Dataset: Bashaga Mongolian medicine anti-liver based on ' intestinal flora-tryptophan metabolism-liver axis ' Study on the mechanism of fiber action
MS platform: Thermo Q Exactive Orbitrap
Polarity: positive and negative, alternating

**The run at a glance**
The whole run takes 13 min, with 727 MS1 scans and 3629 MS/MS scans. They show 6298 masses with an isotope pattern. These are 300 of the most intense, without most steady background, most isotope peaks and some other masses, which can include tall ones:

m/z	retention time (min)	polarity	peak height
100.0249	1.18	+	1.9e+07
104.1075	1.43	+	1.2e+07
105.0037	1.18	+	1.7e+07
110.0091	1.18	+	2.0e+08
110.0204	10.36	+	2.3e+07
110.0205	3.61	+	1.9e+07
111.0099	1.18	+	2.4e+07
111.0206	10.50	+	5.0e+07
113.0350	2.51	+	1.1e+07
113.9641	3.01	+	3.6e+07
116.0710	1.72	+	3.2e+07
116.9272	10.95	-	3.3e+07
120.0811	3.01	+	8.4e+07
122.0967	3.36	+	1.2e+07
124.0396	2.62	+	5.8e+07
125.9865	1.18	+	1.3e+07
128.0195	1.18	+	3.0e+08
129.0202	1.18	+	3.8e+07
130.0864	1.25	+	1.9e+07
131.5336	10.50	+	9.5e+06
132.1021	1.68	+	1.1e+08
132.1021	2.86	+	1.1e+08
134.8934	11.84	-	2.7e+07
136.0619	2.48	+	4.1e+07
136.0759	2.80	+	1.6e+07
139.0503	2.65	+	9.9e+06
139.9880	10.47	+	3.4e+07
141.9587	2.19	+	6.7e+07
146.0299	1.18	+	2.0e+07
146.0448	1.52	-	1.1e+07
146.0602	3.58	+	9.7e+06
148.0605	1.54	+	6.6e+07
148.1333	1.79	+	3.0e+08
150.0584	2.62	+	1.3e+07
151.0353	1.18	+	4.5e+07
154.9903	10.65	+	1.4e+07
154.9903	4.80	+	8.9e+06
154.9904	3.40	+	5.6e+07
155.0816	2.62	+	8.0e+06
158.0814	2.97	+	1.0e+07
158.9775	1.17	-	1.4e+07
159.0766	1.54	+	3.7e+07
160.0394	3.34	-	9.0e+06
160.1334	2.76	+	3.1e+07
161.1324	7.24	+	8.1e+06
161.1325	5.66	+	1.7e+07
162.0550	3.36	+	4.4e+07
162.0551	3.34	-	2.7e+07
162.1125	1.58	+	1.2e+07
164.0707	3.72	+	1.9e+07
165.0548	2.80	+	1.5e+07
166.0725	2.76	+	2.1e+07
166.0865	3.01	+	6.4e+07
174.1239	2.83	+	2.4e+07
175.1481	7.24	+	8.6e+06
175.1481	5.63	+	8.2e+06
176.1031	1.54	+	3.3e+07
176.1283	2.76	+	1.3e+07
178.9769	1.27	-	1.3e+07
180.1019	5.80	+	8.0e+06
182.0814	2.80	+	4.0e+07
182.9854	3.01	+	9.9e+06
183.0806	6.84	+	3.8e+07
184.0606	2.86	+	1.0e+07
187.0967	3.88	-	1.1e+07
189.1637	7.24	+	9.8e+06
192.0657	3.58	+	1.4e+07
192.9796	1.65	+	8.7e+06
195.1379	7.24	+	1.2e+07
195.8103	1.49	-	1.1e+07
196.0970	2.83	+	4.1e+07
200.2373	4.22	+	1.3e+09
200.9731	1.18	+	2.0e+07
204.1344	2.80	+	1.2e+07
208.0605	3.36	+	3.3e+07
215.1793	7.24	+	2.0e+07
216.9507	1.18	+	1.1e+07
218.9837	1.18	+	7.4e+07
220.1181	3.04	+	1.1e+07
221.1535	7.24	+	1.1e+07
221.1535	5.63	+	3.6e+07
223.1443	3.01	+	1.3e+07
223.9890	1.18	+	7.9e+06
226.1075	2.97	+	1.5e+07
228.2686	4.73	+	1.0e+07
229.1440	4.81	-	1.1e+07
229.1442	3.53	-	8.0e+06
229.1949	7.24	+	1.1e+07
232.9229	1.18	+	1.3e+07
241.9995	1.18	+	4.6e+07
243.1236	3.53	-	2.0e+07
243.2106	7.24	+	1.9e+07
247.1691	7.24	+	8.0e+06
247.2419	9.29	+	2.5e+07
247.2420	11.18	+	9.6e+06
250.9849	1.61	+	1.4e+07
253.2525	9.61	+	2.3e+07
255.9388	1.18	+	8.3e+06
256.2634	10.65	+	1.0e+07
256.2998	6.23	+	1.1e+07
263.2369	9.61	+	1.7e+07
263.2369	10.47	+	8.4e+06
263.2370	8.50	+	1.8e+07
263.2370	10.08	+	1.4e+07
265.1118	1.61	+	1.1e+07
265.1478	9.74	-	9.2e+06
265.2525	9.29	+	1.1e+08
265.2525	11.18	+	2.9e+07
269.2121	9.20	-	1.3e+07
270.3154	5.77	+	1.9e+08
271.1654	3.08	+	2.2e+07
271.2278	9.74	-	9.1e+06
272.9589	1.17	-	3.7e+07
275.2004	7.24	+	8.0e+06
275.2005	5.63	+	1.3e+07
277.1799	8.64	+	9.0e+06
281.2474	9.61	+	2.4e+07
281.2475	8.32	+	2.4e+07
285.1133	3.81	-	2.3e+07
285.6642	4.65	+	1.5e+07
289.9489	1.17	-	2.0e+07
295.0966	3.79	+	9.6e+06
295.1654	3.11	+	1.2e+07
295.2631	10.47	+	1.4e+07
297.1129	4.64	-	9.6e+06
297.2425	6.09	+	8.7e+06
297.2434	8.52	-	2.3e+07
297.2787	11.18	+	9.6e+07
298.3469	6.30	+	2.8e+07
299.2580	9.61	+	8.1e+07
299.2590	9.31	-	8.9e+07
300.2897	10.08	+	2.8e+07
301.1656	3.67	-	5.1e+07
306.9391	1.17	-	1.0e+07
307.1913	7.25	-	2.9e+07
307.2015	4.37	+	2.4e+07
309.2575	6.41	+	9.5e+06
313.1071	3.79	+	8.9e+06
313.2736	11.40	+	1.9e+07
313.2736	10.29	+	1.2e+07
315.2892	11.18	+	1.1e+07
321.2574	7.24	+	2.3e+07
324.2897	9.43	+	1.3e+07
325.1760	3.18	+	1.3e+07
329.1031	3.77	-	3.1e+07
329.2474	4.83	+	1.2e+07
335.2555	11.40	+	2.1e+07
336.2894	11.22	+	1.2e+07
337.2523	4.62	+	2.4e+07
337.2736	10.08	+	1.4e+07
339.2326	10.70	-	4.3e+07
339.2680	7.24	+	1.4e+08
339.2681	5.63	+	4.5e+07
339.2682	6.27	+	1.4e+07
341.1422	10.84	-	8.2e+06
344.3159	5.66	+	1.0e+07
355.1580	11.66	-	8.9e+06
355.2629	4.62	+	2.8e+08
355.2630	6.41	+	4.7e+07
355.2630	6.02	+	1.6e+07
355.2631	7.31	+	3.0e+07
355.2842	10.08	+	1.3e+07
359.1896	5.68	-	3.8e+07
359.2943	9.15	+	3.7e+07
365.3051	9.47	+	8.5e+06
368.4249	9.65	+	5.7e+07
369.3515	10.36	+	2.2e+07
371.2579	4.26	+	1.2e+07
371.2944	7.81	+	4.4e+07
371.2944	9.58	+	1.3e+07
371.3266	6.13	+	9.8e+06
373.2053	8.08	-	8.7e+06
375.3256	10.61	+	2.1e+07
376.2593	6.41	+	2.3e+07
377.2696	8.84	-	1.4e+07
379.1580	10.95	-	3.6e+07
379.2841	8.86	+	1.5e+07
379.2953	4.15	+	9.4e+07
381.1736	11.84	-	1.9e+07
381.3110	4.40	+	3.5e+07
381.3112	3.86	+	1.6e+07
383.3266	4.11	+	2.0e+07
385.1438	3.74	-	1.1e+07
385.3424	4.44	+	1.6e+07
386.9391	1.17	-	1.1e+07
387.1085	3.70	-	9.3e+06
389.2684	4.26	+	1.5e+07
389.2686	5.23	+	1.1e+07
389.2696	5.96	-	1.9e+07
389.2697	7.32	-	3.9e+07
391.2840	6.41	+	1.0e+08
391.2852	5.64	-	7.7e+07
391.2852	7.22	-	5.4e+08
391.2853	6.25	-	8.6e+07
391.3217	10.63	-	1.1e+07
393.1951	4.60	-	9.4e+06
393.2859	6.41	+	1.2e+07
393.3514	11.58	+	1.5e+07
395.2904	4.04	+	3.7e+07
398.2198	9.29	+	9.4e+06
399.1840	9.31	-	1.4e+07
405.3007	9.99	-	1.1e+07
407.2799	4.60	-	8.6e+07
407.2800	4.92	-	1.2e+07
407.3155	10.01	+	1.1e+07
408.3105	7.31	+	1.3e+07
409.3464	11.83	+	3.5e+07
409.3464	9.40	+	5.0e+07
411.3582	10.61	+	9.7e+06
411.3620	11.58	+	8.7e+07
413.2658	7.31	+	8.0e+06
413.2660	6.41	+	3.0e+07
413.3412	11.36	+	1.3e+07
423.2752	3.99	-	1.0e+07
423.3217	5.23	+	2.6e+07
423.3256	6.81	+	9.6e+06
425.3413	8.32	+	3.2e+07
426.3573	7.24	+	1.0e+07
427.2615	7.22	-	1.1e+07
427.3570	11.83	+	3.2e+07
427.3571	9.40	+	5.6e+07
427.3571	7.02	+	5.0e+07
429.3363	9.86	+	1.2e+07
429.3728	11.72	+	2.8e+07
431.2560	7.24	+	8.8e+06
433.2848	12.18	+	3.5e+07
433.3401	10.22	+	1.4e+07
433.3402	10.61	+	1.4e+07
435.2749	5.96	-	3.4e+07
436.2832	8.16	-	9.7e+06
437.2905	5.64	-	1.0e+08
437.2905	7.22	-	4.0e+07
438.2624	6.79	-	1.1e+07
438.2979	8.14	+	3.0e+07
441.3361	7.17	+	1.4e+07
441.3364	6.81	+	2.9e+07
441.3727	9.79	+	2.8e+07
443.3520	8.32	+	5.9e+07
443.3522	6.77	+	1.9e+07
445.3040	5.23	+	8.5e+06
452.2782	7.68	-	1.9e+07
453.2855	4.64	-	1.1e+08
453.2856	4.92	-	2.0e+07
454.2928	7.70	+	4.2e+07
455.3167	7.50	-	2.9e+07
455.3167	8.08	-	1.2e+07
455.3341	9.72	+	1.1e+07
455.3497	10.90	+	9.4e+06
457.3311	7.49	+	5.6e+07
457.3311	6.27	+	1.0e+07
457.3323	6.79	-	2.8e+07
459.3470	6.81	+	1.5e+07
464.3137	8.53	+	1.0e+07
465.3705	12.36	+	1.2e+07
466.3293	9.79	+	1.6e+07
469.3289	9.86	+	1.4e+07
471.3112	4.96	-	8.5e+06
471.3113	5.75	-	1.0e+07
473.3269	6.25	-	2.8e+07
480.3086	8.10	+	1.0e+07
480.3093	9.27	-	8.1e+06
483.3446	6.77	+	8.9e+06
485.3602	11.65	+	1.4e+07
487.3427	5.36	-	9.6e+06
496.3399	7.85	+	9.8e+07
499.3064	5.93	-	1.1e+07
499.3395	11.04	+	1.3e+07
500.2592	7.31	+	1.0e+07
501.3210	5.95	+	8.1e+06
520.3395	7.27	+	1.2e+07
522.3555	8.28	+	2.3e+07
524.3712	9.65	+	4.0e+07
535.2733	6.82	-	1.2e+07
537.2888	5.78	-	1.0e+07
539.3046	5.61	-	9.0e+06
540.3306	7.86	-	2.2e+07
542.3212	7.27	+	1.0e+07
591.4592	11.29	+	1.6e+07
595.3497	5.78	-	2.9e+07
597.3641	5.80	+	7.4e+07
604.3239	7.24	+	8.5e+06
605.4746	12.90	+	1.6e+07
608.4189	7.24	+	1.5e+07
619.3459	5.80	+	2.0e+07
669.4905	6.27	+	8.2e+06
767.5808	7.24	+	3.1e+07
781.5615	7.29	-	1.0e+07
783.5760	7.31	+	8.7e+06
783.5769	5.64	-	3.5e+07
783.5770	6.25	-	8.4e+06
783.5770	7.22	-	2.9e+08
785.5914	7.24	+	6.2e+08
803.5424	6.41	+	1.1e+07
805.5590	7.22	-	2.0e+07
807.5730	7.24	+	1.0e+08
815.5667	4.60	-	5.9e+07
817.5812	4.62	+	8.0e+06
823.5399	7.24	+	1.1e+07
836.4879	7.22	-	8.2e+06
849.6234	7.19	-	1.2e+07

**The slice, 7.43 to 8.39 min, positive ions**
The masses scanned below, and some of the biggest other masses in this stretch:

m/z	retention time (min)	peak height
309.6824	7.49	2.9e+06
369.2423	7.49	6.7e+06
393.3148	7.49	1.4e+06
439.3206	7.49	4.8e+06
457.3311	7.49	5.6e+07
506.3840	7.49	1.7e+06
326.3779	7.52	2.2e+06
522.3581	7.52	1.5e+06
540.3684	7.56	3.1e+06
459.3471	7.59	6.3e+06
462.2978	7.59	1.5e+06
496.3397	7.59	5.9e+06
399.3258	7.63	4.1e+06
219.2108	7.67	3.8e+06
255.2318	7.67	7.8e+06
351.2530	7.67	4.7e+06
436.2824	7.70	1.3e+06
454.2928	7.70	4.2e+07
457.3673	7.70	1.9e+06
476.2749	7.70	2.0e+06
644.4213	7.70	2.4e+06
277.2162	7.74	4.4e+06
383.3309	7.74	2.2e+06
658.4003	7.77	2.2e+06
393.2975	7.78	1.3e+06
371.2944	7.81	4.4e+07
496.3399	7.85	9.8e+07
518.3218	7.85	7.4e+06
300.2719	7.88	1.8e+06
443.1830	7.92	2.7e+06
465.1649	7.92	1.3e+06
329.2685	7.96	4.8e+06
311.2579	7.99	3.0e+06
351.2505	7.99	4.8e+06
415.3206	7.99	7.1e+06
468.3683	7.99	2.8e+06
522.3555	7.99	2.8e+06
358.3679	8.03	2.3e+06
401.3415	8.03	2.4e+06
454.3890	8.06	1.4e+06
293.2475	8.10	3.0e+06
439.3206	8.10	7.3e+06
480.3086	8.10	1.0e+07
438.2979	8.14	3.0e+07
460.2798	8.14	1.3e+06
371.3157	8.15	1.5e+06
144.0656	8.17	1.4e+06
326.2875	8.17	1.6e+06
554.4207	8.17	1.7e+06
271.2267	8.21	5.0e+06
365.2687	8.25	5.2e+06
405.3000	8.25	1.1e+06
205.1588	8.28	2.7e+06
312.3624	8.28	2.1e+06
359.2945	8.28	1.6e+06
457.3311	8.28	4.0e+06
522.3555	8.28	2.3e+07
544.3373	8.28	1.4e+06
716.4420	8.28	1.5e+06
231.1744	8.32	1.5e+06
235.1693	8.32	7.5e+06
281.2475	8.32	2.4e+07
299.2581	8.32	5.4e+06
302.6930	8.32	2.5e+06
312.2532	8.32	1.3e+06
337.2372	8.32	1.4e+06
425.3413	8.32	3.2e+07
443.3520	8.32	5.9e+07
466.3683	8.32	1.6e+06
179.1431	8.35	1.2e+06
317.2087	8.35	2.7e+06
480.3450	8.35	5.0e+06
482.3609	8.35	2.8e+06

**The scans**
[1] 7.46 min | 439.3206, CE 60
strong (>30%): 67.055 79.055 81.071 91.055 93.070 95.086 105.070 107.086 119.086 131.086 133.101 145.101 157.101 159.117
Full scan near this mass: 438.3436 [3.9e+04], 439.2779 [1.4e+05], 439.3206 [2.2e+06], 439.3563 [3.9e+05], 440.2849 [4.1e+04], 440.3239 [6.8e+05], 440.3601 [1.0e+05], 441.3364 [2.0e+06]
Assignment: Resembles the [M+H]+ spectrum of Dehydroeburicoic acid (C=C(CCC(C(=O)O)C1CCC2(C)C3=CCC4C(C)(CCC(O)C4(C)C)C3=CCC12C)C(C)C, m/z 469.3676); the precursor differs by -C2H6. Likely C29H42O3, observed as [M+H]+. The link is tentative.
Annotated peaks:
- m/z 67.055 C5H7+
- m/z 79.055 C6H7+
- m/z 81.071 C6H9+
- m/z 91.055 C7H7+
- m/z 93.070 C7H9+
- m/z 95.086 C7H11+
- m/z 105.070 C8H9+
- m/z 107.086 C8H11+
- m/z 119.086 C9H11+
- m/z 131.086 C10H11+
- m/z 133.101 C10H13+
- m/z 145.101 C11H13+
- m/z 157.101 C12H13+
- m/z 159.117 C12H15+

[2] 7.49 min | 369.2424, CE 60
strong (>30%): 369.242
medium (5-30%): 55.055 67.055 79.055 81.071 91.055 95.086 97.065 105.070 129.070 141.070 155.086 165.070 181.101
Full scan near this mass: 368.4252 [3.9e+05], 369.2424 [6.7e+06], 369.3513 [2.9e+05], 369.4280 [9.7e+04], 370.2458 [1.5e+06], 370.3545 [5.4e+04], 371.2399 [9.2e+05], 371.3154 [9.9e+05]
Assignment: Ion formula C24H33O3+; adduct and structure open. Estimated probability 0.96.
Annotated peaks:
- m/z 55.055 C4H7+
- m/z 67.055 C5H7+
- m/z 79.055 C6H7+
- m/z 81.071 C6H9+
- m/z 91.055 C7H7+
- m/z 95.086 C7H11+
- m/z 97.065 C6H9O+
- m/z 105.070 C8H9+
- m/z 129.070 C10H9+
- m/z 141.070 C11H9+
- m/z 155.086 C12H11+
- m/z 165.070 C13H9+
- m/z 181.101 C14H13+
- m/z 369.242 precursor

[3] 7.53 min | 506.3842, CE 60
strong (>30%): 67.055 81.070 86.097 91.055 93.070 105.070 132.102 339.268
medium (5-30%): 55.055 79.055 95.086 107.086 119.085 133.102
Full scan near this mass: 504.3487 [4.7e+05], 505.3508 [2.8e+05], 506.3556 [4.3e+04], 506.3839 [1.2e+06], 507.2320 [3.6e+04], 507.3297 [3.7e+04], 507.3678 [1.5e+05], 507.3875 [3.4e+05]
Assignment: C30H52NO5+; most likely C30H51NO5 as [M+H]+. No structure assigned. Estimated probability 0.92.
Annotated peaks:
- m/z 55.055 C4H7+
- m/z 67.055 C5H7+
- m/z 79.055 C6H7+
- m/z 81.070 C6H9+
- m/z 86.097 C5H12N+
- m/z 91.055 C7H7+
- m/z 93.070 C7H9+
- m/z 95.086 C7H11+
- m/z 105.070 C8H9+
- m/z 107.086 C8H11+
- m/z 119.085 C9H11+
- m/z 132.102 C6H14NO2+
- m/z 133.102 C10H13+
Candidates for C30H51NO5 [M+H]+, with the chance of each:
- leucinodeoxycholic acid, CC(C)CC(NC(=O)CCC(C)C1CCC2C3CCC4CC(O)CCC4(C)C3CC(O)C12C)C(=O)O (16%)
- other (84%)

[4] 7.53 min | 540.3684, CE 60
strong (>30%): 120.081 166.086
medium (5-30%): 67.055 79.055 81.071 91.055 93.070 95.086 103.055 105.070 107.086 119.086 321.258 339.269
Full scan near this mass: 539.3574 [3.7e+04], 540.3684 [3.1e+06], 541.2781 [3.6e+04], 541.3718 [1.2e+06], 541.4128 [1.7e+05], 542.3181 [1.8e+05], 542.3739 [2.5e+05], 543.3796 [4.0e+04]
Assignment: [M+H]+ of C33H49NO5; probably Phe-DCA, CC(CCC(=O)NC(Cc1ccccc1)C(=O)O)C1CCC2C3CCC4CC(O)CCC4(C)C3CC(O)C12C or a near isomer. Estimated probability 0.81. Likely class: Steroids and steroid derivatives.
Annotated peaks:
- m/z 67.055 C5H7+
- m/z 79.055 C6H7+
- m/z 81.071 C6H9+
- m/z 91.055 C7H7+
- m/z 93.070 C7H9+
- m/z 95.086 C7H11+
- m/z 103.055 C8H7+
- m/z 105.070 C8H9+
- m/z 107.086 C8H11+
- m/z 119.086 C9H11+
- m/z 120.081 C8H10N+
- m/z 166.086 C9H12NO2+
- m/z 339.269 C24H35O+
Candidates for C33H49NO5 [M+H]+, with the chance of each:
- Phe-DCA, CC(CCC(=O)NC(Cc1ccccc1)C(=O)O)C1CCC2C3CCC4CC(O)CCC4(C)C3CC(O)C12C (22%)
- Phenylalanine conjugated chenodeoxycholic acid, CC(CCC(=O)NC(Cc1ccccc1)C(=O)O)C1CCC2C3C(O)CC4CC(O)CCC4(C)C3CCC12C (4%)
- other (74%)

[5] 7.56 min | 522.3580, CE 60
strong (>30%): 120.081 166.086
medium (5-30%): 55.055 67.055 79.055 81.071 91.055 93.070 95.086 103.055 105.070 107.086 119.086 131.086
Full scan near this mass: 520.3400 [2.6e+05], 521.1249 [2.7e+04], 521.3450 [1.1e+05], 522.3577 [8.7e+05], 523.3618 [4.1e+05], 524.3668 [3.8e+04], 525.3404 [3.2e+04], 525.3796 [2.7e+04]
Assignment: Elutes with scan 4, and the two masses fit one molecule, C33H49NO5, as [M+H]+ there and [M+H-H2O]+ here. So this ion is probably C33H48NO4+.
Annotated peaks:
- m/z 55.055 C4H7+
- m/z 67.055 C5H7+
- m/z 79.055 C6H7+
- m/z 81.071 C6H9+
- m/z 91.055 C7H7+
- m/z 93.070 C7H9+
- m/z 95.086 C7H11+
- m/z 103.055 C8H7+
- m/z 105.070 C8H9+
- m/z 107.086 C8H11+
- m/z 119.086 C9H11+
- m/z 120.081 C8H10N+
- m/z 131.086 C10H11+
- m/z 166.086 C9H12NO2+

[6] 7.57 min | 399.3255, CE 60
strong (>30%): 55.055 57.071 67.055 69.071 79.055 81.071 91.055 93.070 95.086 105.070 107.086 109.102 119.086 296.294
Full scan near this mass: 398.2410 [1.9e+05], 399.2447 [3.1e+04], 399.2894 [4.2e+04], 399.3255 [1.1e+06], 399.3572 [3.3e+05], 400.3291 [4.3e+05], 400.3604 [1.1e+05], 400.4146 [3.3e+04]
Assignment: Ion formula C27H43O2+; adduct and structure open. Estimated probability 0.99. Likely class: Steroids and steroid derivatives.
Annotated peaks:
- m/z 55.055 C4H7+
- m/z 57.071 C4H9+
- m/z 67.055 C5H7+
- m/z 69.071 C5H9+
- m/z 79.055 C6H7+
- m/z 81.071 C6H9+
- m/z 91.055 C7H7+
- m/z 93.070 C7H9+
- m/z 95.086 C7H11+
- m/z 105.070 C8H9+
- m/z 107.086 C8H11+
- m/z 109.102 C8H13+
- m/z 119.086 C9H11+
Candidates, with the chance of each:
- 3-hydroxy-5-cholestenoic acid, CC(CCCC(C)C1CCC2C3CC=C4CC(O)CCC4(C)C3CCC12C)C(=O)O as [M+H-H2O]+ (12%)
- CC1CCC(C(C)C2CCC3C4CCC5C=CCCC5(C)C4CCC23C)OC1=O as [M+H]+ (in silico) (10%)
- other (78%)

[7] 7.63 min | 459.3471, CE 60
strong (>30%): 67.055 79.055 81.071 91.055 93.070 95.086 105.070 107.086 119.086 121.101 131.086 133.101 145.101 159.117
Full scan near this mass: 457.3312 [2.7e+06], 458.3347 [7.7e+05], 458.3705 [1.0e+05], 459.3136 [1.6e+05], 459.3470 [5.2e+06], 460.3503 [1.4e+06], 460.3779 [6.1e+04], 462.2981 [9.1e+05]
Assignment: Ion formula C29H47O4+; adduct and structure open. Estimated probability 0.99. Likely class: Prenol lipids.
Annotated peaks:
- m/z 67.055 C5H7+
- m/z 79.055 C6H7+
- m/z 81.071 C6H9+
- m/z 91.055 C7H7+
- m/z 93.070 C7H9+
- m/z 95.086 C7H11+
- m/z 105.070 C8H9+
- m/z 107.086 C8H11+
- m/z 119.086 C9H11+
- m/z 121.101 C9H13+
- m/z 131.086 C10H11+
- m/z 133.101 C10H13+
- m/z 145.101 C11H13+
- m/z 159.117 C12H15+

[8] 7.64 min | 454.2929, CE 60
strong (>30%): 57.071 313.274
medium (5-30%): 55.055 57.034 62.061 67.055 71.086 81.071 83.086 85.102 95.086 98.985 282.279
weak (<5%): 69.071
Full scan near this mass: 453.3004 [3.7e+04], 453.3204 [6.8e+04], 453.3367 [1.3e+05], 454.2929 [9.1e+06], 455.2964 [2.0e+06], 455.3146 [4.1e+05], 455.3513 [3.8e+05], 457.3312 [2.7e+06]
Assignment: LPE 16:0, C21H44NO7P, [M+H]+; lysophosphatidylethanolamine by its class-specific fragments.
Annotated peaks:
- m/z 55.055 C4H7+
- m/z 57.034 C3H5O+
- m/z 57.071 C4H9+
- m/z 62.061 C2H8NO+
- m/z 67.055 C5H7+
- m/z 71.086 C5H11+
- m/z 81.071 C6H9+
- m/z 83.086 C6H11+
- m/z 85.102 C6H13+
- m/z 95.086 C7H11+
- m/z 98.985 H4O4P+

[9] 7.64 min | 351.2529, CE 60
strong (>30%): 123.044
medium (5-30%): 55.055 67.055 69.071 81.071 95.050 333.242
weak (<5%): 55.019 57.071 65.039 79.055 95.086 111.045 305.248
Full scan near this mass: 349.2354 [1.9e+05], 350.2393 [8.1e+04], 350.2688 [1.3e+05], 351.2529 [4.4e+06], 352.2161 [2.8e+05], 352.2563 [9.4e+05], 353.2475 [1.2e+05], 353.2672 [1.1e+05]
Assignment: Ion formula C21H35O4+; adduct and structure open. Estimated probability 1.00.
Annotated peaks:
- m/z 55.055 C4H7+
- m/z 57.071 C4H9+
- m/z 67.055 C5H7+
- m/z 69.071 C5H9+
- m/z 81.071 C6H9+
- m/z 95.050 C6H7O+
- m/z 123.044 C7H7O2+

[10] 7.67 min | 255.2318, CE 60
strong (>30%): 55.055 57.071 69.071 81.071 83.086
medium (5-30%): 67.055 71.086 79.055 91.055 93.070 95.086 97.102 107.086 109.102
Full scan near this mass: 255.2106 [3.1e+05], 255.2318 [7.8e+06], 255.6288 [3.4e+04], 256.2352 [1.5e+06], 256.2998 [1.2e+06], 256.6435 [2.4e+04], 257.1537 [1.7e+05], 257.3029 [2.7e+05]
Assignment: Ion formula C16H31O2+; adduct and structure open. Estimated probability 1.00. Likely class: Fatty Acyls.
Annotated peaks:
- m/z 55.055 C4H7+
- m/z 57.071 C4H9+
- m/z 67.055 C5H7+
- m/z 69.071 C5H9+
- m/z 71.086 C5H11+
- m/z 79.055 C6H7+
- m/z 81.071 C6H9+
- m/z 83.086 C6H11+
- m/z 91.055 C7H7+
- m/z 93.070 C7H9+
- m/z 95.086 C7H11+
- m/z 97.102 C7H13+
- m/z 107.086 C8H11+
- m/z 109.102 C8H13+

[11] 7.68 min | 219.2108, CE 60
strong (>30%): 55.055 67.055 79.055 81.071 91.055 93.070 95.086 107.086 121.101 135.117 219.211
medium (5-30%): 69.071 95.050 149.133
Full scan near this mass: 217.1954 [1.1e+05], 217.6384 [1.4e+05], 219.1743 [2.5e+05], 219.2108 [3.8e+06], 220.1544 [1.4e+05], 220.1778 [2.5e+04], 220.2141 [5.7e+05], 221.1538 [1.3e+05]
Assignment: Ion formula C16H27+; adduct and structure open. Estimated probability 1.00.
Annotated peaks:
- m/z 55.055 C4H7+
- m/z 67.055 C5H7+
- m/z 69.071 C5H9+
- m/z 79.055 C6H7+
- m/z 81.071 C6H9+
- m/z 91.055 C7H7+
- m/z 93.070 C7H9+
- m/z 95.086 C7H11+
- m/z 107.086 C8H11+
- m/z 121.101 C9H13+ (loss of C7H14)
- m/z 135.117 C10H15+ (loss of C6H12)
- m/z 149.133 C11H17+ (loss of C5H10)
- m/z 219.211 precursor
Candidates for C16H28O [M+H-H2O]+, with the chance of each:
- 1-(2-ethylcyclopropyl)undeca-2,4-dien-6-ol, CCCCCC(O)C=CC=CCC1CC1CC (8%)
- CCC=CCC=CC=CC(O)CCCCCC (in silico) (4%)
- other (88%)

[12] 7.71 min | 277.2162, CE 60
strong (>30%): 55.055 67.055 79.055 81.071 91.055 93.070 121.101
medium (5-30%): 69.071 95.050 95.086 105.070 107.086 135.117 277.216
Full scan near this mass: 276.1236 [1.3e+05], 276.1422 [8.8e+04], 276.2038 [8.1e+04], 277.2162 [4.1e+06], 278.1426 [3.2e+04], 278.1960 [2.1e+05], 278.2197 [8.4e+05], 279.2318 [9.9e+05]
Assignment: Ion formula C18H29O2+; adduct and structure open. Estimated probability 1.00.
Annotated peaks:
- m/z 55.055 C4H7+
- m/z 67.055 C5H7+
- m/z 69.071 C5H9+
- m/z 79.055 C6H7+
- m/z 81.071 C6H9+
- m/z 91.055 C7H7+
- m/z 93.070 C7H9+
- m/z 95.050 C6H7O+
- m/z 95.086 C7H11+
- m/z 105.070 C8H9+
- m/z 107.086 C8H11+
- m/z 121.101 C9H13+
- m/z 135.117 C10H15+
- m/z 277.216 precursor

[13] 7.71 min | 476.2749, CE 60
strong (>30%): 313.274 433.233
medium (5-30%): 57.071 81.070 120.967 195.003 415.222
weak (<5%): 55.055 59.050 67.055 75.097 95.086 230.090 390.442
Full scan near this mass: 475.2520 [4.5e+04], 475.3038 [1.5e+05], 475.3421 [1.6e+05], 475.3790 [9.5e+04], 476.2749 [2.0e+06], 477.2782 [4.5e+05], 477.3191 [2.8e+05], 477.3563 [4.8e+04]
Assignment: Elutes with scan 8, and the two masses fit one molecule, C21H44NO7P, as [M+H]+ there and [M+Na]+ here. C21H44NO7P, seen as [M+Na]+: LPE 16:0. Branching and the place of the chain on the backbone are not determined. (lysophosphatidylethanolamine).
Annotated peaks:
- m/z 57.071 C4H9+
- m/z 67.055 C5H7+
- m/z 81.070 C6H9+
- m/z 95.086 C7H11+
- m/z 195.003 C3H9NaO6P+
- m/z 433.233 C19H39NaO7P+ (loss of C2H5N)

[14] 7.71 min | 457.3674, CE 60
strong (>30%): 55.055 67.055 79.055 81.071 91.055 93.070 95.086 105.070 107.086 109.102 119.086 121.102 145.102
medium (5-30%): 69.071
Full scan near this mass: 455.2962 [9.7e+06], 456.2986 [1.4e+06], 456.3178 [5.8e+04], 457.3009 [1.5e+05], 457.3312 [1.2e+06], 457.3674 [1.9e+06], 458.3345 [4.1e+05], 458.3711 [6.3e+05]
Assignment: C30H49O3+; most likely C30H48O3 as [M+H]+. No structure assigned. Estimated probability 0.95. Likely class: Prenol lipids.
Annotated peaks:
- m/z 55.055 C4H7+
- m/z 67.055 C5H7+
- m/z 69.071 C5H9+
- m/z 79.055 C6H7+
- m/z 81.071 C6H9+
- m/z 91.055 C7H7+
- m/z 93.070 C7H9+
- m/z 95.086 C7H11+
- m/z 105.070 C8H9+
- m/z 107.086 C8H11+
- m/z 109.102 C8H13+
- m/z 119.086 C9H11+
- m/z 121.102 C9H13+
- m/z 145.102 C11H13+

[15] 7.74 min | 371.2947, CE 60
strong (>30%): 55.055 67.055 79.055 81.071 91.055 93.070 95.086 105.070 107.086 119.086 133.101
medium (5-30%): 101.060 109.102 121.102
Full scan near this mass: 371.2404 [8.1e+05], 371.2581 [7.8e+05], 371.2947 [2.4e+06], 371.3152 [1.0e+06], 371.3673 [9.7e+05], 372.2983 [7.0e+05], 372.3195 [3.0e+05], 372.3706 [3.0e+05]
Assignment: Ion formula C25H39O2+; adduct and structure open. Estimated probability 1.00. Likely class: Steroids and steroid derivatives.
Annotated peaks:
- m/z 55.055 C4H7+
- m/z 67.055 C5H7+
- m/z 79.055 C6H7+
- m/z 81.071 C6H9+
- m/z 91.055 C7H7+
- m/z 93.070 C7H9+
- m/z 95.086 C7H11+
- m/z 101.060 C5H9O2+
- m/z 105.070 C8H9+
- m/z 107.086 C8H11+
- m/z 109.102 C8H13+
- m/z 119.086 C9H11+
- m/z 121.102 C9H13+
- m/z 133.101 C10H13+
Candidates for C25H42O4 [M+H-2H2O]+, with the chance of each:
- Methyl Deoxycholate, COC(=O)CCC(C)C1CCC2C3CCC4CC(O)CCC4(C)C3CC(O)C12C (8%)
- COC(=O)CCC(C)C1CCC2C3CCC4CC(O)CCC4(C)C3C(O)CC12C (3%)
- other (89%)

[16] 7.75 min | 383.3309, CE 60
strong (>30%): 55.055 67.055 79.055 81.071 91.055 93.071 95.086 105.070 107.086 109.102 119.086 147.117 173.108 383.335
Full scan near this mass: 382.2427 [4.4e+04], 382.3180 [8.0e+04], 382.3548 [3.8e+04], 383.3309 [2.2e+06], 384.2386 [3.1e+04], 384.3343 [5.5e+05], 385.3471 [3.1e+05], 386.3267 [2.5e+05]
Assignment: Ion formula C27H43O+; adduct and structure open. Estimated probability 1.00.
Annotated peaks:
- m/z 55.055 C4H7+
- m/z 67.055 C5H7+
- m/z 79.055 C6H7+
- m/z 81.071 C6H9+
- m/z 91.055 C7H7+
- m/z 93.071 C7H9+
- m/z 95.086 C7H11+
- m/z 105.070 C8H9+
- m/z 107.086 C8H11+
- m/z 109.102 C8H13+
- m/z 119.086 C9H11+
- m/z 147.117 C11H15+
- m/z 383.335 precursor

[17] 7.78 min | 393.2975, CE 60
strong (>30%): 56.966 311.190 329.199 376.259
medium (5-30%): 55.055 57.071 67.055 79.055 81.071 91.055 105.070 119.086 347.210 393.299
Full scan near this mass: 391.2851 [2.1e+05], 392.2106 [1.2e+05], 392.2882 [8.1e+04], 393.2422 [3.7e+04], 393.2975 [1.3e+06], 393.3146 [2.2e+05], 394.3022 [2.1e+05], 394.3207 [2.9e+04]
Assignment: Ion formula C22H42NaO4+; adduct and structure open. A better scan would help confirm this. Some main peaks are unassigned, so the spectrum may be mixed.

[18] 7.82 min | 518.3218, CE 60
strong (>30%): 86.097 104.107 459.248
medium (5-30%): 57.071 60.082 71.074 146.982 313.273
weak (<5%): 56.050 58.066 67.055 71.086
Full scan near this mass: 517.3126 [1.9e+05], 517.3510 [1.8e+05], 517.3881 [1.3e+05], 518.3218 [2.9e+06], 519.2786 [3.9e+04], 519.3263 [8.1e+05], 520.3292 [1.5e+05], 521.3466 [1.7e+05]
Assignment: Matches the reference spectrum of LPC 16:0: C24H50NO7P, ion [M+Na]+. Class: lysophosphatidylcholine.
Annotated peaks:
- m/z 57.071 C4H9+
- m/z 60.082 C3H10N+
- m/z 67.055 C5H7+
- m/z 71.086 C5H11+
- m/z 86.097 C5H12N+
- m/z 104.107 C5H14NO+
- m/z 146.982 C2H5NaO4P+

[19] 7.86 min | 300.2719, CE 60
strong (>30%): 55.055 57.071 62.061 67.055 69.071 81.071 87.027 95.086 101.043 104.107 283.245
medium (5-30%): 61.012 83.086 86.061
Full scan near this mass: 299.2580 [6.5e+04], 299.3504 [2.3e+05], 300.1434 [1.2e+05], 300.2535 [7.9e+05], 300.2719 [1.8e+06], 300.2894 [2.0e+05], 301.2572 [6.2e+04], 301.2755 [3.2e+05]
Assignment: Ion formula C18H38NS+; adduct and structure open. Estimated probability 0.90.
Annotated peaks:
- m/z 55.055 C4H7+
- m/z 57.071 C4H9+
- m/z 61.012 C2H5S+
- m/z 67.055 C5H7+
- m/z 69.071 C5H9+
- m/z 81.071 C6H9+
- m/z 83.086 C6H11+
- m/z 87.027 C4H7S+
- m/z 95.086 C7H11+
- m/z 101.043 C5H9S+

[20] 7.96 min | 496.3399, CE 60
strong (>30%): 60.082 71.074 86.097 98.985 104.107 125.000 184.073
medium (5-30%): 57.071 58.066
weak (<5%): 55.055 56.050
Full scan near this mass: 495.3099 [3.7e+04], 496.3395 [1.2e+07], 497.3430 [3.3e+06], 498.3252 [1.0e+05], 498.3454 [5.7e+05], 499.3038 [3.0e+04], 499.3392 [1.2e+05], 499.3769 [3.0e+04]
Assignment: Elutes with scan 18, and together they fit one molecule, C24H50NO7P, as [M+Na]+ there and [M+H]+ here. LPC 16:0, C24H50NO7P, [M+H]+; lysophosphatidylcholine by its class-specific fragments. Branching and the place of the chain on the backbone are not determined.
Annotated peaks:
- m/z 57.071 C4H9+
- m/z 58.066 C3H8N+
- m/z 60.082 C3H10N+
- m/z 86.097 C5H12N+
- m/z 98.985 H4O4P+
- m/z 104.107 C5H14NO+
- m/z 125.000 C2H6O4P+
- m/z 184.073 C5H15NO4P+

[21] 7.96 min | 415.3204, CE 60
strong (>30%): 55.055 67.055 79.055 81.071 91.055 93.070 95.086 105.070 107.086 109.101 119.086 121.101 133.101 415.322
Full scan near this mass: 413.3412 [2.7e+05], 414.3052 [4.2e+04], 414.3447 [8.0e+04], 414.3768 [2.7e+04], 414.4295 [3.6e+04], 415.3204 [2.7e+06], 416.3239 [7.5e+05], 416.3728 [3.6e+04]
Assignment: Ion formula C27H43O3+; adduct and structure open. Estimated probability 0.99.
Annotated peaks:
- m/z 55.055 C4H7+
- m/z 67.055 C5H7+
- m/z 79.055 C6H7+
- m/z 81.071 C6H9+
- m/z 91.055 C7H7+
- m/z 93.070 C7H9+
- m/z 95.086 C7H11+
- m/z 105.070 C8H9+
- m/z 107.086 C8H11+
- m/z 109.101 C8H13+
- m/z 119.086 C9H11+
- m/z 121.101 C9H13+
- m/z 133.101 C10H13+
- m/z 415.322 precursor

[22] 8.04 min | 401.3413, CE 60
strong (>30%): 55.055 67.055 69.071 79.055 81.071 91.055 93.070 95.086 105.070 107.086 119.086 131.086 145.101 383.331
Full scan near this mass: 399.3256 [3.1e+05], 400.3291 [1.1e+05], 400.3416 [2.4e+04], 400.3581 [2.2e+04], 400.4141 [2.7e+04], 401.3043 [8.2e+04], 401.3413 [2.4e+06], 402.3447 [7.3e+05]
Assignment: Ion formula C27H45O2+; adduct and structure open. Estimated probability 1.00. Likely class: Steroids and steroid derivatives.
Annotated peaks:
- m/z 55.055 C4H7+
- m/z 67.055 C5H7+
- m/z 69.071 C5H9+
- m/z 79.055 C6H7+
- m/z 81.071 C6H9+
- m/z 91.055 C7H7+
- m/z 93.070 C7H9+
- m/z 95.086 C7H11+
- m/z 105.070 C8H9+
- m/z 107.086 C8H11+
- m/z 119.086 C9H11+
- m/z 131.086 C10H11+
- m/z 145.101 C11H13+
Candidates for C27H44O2 [M+H]+, with the chance of each:
- alfacalcidol, C=C1C(=CC=C2CCCC3(C)C2CCC3C(C)CCCC(C)C)CC(O)CC1O (20%)
- Calcidiol, C=C1CCC(O)CC1=CC=C1CCCC2(C)C1CCC2C(C)CCCC(C)(C)O (9%)
- C=C1C(=CC=C2CCCC3(C)C2CCC3C(C)CCCC(C)(C)O)CCCC1O (6%)
- C=C1CC(O)C(O)CC1=CC=C1CCCC2(C)C1CCC2C(C)CCCC(C)C (6%)
- other (59%)

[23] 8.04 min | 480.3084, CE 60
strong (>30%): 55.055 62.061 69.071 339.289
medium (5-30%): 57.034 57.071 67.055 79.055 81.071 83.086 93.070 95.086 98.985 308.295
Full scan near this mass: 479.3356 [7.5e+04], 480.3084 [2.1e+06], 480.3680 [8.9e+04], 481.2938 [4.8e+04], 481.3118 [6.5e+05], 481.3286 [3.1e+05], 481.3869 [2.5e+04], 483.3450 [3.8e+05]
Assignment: Lipid: LPE 18:1 (C23H46NO7P, [M+H]+). Double-bond position and branching are not determined.
Annotated peaks:
- m/z 55.055 C4H7+
- m/z 57.034 C3H5O+
- m/z 57.071 C4H9+
- m/z 62.061 C2H8NO+
- m/z 67.055 C5H7+
- m/z 69.071 C5H9+
- m/z 79.055 C6H7+
- m/z 81.071 C6H9+
- m/z 83.086 C6H11+
- m/z 93.070 C7H9+
- m/z 95.086 C7H11+
- m/z 98.985 H4O4P+
- m/z 308.295 C20H38NO+

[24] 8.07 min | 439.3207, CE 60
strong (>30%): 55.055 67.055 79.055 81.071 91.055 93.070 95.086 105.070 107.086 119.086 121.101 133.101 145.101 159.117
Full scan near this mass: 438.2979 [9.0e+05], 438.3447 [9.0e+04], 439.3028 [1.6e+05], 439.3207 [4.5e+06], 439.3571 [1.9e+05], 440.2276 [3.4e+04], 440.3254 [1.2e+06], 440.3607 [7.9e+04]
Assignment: Ion formula C29H43O3+; adduct and structure open. Estimated probability 1.00.
Annotated peaks:
- m/z 55.055 C4H7+
- m/z 67.055 C5H7+
- m/z 79.055 C6H7+
- m/z 81.071 C6H9+
- m/z 91.055 C7H7+
- m/z 93.070 C7H9+
- m/z 95.086 C7H11+
- m/z 105.070 C8H9+
- m/z 107.086 C8H11+
- m/z 119.086 C9H11+
- m/z 121.101 C9H13+
- m/z 133.101 C10H13+
- m/z 145.101 C11H13+
- m/z 159.117 C12H15+

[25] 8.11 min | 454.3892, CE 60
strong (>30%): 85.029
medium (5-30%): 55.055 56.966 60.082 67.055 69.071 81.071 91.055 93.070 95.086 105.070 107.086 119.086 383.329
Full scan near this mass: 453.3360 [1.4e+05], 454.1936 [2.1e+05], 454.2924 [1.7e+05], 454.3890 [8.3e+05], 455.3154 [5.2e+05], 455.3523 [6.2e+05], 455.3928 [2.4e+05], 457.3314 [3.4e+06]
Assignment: The ion is best explained as C27H52NO4+.
Annotated peaks:
- m/z 55.055 C4H7+
- m/z 60.082 C3H10N+
- m/z 67.055 C5H7+
- m/z 69.071 C5H9+
- m/z 81.071 C6H9+
- m/z 85.029 C4H5O2+
- m/z 91.055 C7H7+
- m/z 93.070 C7H9+
- m/z 95.086 C7H11+
- m/z 105.070 C8H9+
- m/z 107.086 C8H11+
- m/z 119.086 C9H11+

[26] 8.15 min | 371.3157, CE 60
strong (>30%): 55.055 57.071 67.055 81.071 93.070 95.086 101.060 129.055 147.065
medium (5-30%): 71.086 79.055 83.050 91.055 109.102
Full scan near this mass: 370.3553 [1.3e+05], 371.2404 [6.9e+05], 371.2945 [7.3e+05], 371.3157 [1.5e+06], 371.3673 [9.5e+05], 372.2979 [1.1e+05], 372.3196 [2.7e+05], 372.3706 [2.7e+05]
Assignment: C22H43O4+; most likely C22H42O4 as [M+H]+. No structure assigned. Estimated probability 0.99. Likely class: Fatty Acyls.
Annotated peaks:
- m/z 55.055 C4H7+
- m/z 57.071 C4H9+
- m/z 67.055 C5H7+
- m/z 71.086 C5H11+
- m/z 79.055 C6H7+
- m/z 81.071 C6H9+
- m/z 83.050 C5H7O+
- m/z 91.055 C7H7+
- m/z 93.070 C7H9+
- m/z 95.086 C7H11+
- m/z 101.060 C5H9O2+
- m/z 109.102 C8H13+
- m/z 129.055 C6H9O3+
- m/z 147.065 C6H11O4+
Candidates for C22H42O4 [M+H]+, with the chance of each:
- Di(2-ethylhexyl) adipate, CCCCC(CC)COC(=O)CCCCC(=O)OCC(CC)CCCC (18%)
- 6-hexadecoxy-6-oxohexanoic acid, CCCCCCCCCCCCCCCCOC(=O)CCCCC(=O)O (8%)
- 6-hexadecan-7-yloxy-6-oxohexanoic acid, CCCCCCCCCC(CCCCCC)OC(=O)CCCCC(=O)O (4%)
- other (70%)

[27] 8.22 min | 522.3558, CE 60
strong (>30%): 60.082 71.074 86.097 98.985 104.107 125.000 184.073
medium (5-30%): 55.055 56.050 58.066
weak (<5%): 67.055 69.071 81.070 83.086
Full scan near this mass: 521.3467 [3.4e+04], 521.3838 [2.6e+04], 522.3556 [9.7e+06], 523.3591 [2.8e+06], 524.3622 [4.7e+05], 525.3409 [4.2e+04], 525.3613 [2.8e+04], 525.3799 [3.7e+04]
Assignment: Level 3: LPC 18:1 | C26H52NO7P | [M+H]+.
Annotated peaks:
- m/z 55.055 C4H7+
- m/z 56.050 C3H6N+
- m/z 58.066 C3H8N+
- m/z 60.082 C3H10N+
- m/z 69.071 C5H9+
- m/z 86.097 C5H12N+
- m/z 98.985 H4O4P+
- m/z 104.107 C5H14NO+
- m/z 125.000 C2H6O4P+
- m/z 184.073 C5H15NO4P+

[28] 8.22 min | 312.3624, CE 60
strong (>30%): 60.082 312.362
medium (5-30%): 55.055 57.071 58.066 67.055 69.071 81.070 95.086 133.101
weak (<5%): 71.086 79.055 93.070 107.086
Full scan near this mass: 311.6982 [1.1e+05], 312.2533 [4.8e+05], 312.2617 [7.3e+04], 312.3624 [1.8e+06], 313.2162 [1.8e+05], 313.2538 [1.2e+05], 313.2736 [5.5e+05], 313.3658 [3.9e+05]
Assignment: Ion formula C21H46N+; adduct and structure open. Estimated probability 0.99.
Annotated peaks:
- m/z 55.055 C4H7+
- m/z 57.071 C4H9+
- m/z 58.066 C3H8N+
- m/z 60.082 C3H10N+
- m/z 69.071 C5H9+
- m/z 71.086 C5H11+
- m/z 312.362 precursor
Candidates for C21H46N [M]+, with the chance of each:
- trimethyl(octadecyl)azanium, CCCCCCCCCCCCCCCCCC[N+](C)(C)C (33%)
- other (67%)

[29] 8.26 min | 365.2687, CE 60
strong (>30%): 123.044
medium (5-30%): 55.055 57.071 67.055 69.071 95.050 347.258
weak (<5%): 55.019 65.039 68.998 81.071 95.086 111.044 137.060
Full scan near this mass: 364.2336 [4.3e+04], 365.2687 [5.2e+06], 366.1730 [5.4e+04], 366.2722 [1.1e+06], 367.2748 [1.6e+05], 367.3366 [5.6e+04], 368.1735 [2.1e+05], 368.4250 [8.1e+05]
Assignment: Ion formula C22H37O4+; adduct and structure open. Estimated probability 0.99. Likely class: Fatty Acyls.
Annotated peaks:
- m/z 55.055 C4H7+
- m/z 57.071 C4H9+
- m/z 67.055 C5H7+
- m/z 69.071 C5H9+
- m/z 81.071 C6H9+
- m/z 95.050 C6H7O+
- m/z 111.044 C6H7O2+
- m/z 123.044 C7H7O2+

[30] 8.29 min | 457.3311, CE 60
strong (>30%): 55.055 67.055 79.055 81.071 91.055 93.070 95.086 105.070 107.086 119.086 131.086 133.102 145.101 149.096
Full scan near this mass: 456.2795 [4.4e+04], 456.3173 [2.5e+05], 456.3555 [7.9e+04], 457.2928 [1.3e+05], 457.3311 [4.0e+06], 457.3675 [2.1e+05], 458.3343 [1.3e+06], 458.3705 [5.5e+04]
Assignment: C29H45O4+; most likely C29H44O4 as [M+H]+. No structure assigned. Estimated probability 0.88.
Annotated peaks:
- m/z 55.055 C4H7+
- m/z 67.055 C5H7+
- m/z 79.055 C6H7+
- m/z 81.071 C6H9+
- m/z 91.055 C7H7+
- m/z 93.070 C7H9+
- m/z 95.086 C7H11+
- m/z 105.070 C8H9+
- m/z 107.086 C8H11+
- m/z 119.086 C9H11+
- m/z 131.086 C10H11+
- m/z 133.102 C10H13+
- m/z 145.101 C11H13+
- m/z 149.096 C10H13O+
Candidates for C29H44O4 [M+H]+, with the chance of each:
- 30-Norhederagenin, C=C1CCC2(C(=O)O)CCC3(C)C(=CCC4C5(C)CCC(O)C(C)(CO)C5CCC43C)C2C1 (9%)
- CC1=C2C3=CCC4C5(C)CC(O)C(O)C(C)C5CCC4(C)C3(C)CCC2(C(=O)O)CCC1C (4%)
- other (87%)

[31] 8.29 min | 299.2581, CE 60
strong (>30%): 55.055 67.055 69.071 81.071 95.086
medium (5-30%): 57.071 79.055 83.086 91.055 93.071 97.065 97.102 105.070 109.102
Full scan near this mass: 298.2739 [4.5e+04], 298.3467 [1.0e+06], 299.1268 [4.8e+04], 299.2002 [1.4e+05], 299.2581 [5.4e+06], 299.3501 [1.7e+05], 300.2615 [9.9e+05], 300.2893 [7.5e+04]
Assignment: Ion formula C18H35O3+; adduct and structure open. Estimated probability 1.00.
Annotated peaks:
- m/z 55.055 C4H7+
- m/z 57.071 C4H9+
- m/z 67.055 C5H7+
- m/z 69.071 C5H9+
- m/z 79.055 C6H7+
- m/z 81.071 C6H9+
- m/z 83.086 C6H11+
- m/z 91.055 C7H7+
- m/z 93.071 C7H9+
- m/z 95.086 C7H11+
- m/z 97.065 C6H9O+
- m/z 97.102 C7H13+
- m/z 105.070 C8H9+
- m/z 109.102 C8H13+

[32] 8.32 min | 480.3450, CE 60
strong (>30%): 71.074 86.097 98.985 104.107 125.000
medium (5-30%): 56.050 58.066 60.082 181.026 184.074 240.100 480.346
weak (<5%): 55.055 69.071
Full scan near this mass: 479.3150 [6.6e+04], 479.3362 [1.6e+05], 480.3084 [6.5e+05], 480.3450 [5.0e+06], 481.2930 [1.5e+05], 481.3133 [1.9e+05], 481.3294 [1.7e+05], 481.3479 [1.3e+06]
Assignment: Ion formula C24H51NO6P+; adduct and structure open. Estimated probability 1.00. Likely class: Glycerophospholipids.
Annotated peaks:
- m/z 56.050 C3H6N+
- m/z 58.066 C3H8N+
- m/z 60.082 C3H10N+
- m/z 69.071 C5H9+
- m/z 86.097 C5H12N+
- m/z 98.985 H4O4P+
- m/z 104.107 C5H14NO+
- m/z 125.000 C2H6O4P+
- m/z 181.026 C5H10O5P+
- m/z 184.074 C5H15NO4P+
- m/z 480.346 precursor

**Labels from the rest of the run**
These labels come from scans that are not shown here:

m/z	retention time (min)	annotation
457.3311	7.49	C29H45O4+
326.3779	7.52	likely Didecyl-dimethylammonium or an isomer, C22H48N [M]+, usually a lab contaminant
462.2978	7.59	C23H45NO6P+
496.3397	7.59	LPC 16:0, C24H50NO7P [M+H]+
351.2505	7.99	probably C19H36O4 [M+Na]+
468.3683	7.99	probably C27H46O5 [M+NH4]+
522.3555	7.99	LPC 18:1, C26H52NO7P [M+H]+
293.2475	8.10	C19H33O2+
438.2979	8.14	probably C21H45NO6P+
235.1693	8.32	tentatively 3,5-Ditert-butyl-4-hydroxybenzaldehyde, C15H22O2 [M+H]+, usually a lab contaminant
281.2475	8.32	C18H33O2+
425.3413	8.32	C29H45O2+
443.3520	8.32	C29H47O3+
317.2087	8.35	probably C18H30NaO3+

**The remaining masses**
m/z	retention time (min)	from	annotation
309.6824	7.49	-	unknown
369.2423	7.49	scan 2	C24H33O3+
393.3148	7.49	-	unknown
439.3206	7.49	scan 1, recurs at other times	probably C29H42O3 [M+H]+ (perhaps background, or a peak's tail)
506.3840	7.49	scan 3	probably C30H51NO5 [M+H]+
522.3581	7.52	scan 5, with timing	probably [M+H-H2O]+ of the molecule that gives 540.3684 (likely Phe-DCA or an isomer)
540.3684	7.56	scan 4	likely Phe-DCA or an isomer, C33H49NO5 [M+H]+
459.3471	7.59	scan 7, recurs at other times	C29H47O4+ (perhaps background, or a peak's tail)
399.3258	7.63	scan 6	C27H43O2+
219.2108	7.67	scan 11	C16H27+
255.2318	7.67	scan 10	C16H31O2+
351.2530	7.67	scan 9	C21H35O4+
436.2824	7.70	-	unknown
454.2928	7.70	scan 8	LPE 16:0, C21H44NO7P [M+H]+
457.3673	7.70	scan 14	probably C30H48O3 [M+H]+
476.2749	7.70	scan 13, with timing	probably [M+Na]+ of the molecule that gives 454.2928 (LPE 16:0)
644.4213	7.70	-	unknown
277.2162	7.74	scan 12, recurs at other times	C18H29O2+ (perhaps background, or a peak's tail)
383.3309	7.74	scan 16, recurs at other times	C27H43O+ (perhaps background, or a peak's tail)
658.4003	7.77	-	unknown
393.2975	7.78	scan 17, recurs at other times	probably C22H42NaO4+ (the spectrum may be mixed) (perhaps background, or a peak's tail)
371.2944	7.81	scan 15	C25H39O2+
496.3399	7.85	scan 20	LPC 16:0, C24H50NO7P [M+H]+
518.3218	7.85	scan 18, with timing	probably [M+Na]+ of the molecule that gives 496.3399 (LPC 16:0)
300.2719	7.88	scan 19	C18H38NS+
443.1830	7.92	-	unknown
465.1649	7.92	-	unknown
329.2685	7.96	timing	probably [M+H]+ of the molecule that gives 351.2505 (C19H36O4)
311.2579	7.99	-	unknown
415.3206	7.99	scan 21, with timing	probably [M+H-2H2O]+ of the molecule that gives 468.3683 (C27H46O5)
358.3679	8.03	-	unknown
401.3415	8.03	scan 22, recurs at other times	C27H45O2+ (perhaps background, or a peak's tail)
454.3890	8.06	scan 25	C27H52NO4+
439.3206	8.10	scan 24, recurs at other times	C29H43O3+ (perhaps background, or a peak's tail)
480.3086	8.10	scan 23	LPE 18:1, C23H46NO7P [M+H]+
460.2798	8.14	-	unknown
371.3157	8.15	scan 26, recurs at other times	probably C22H42O4 [M+H]+ (perhaps background, or a peak's tail)
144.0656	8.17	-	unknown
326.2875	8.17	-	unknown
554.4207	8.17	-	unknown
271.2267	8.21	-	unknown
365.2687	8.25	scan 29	C22H37O4+
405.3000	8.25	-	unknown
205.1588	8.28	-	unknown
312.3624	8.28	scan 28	C21H46N+
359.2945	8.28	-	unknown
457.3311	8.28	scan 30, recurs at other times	probably C29H44O4 [M+H]+ (perhaps background, or a peak's tail)
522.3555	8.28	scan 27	LPC 18:1, C26H52NO7P [M+H]+
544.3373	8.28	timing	probably [M+Na]+ of the molecule that gives 522.3555 (LPC 18:1)
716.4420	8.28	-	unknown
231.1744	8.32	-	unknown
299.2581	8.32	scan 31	C18H35O3+
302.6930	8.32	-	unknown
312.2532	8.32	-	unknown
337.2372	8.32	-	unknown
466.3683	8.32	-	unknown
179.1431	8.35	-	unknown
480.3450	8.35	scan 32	C24H51NO6P+
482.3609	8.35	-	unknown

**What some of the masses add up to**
- At 7.56 min, 2 masses probably come from one molecule, likely Phe-DCA or an isomer (C33H49NO5): 540.3684 [M+H]+ and 522.3581 [M+H-H2O]+.
- At 7.70 min, 2 masses probably come from one molecule, LPE 16:0 (C21H44NO7P): 454.2928 [M+H]+ and 476.2749 [M+Na]+.
- At 7.85 min, 2 masses probably come from one molecule, LPC 16:0 (C24H50NO7P): 496.3399 [M+H]+ and 518.3218 [M+Na]+.
- At 7.99 min, 2 masses probably come from one molecule, C19H36O4: 351.2505 [M+Na]+ and 329.2685 [M+H]+.
- At 7.99 min, 2 masses probably come from one molecule, C27H46O5: 468.3683 [M+NH4]+ and 415.3206 [M+H-2H2O]+.
- At 8.28 min, 2 masses probably come from one molecule, LPC 18:1 (C26H52NO7P): 522.3555 [M+H]+ and 544.3373 [M+Na]+.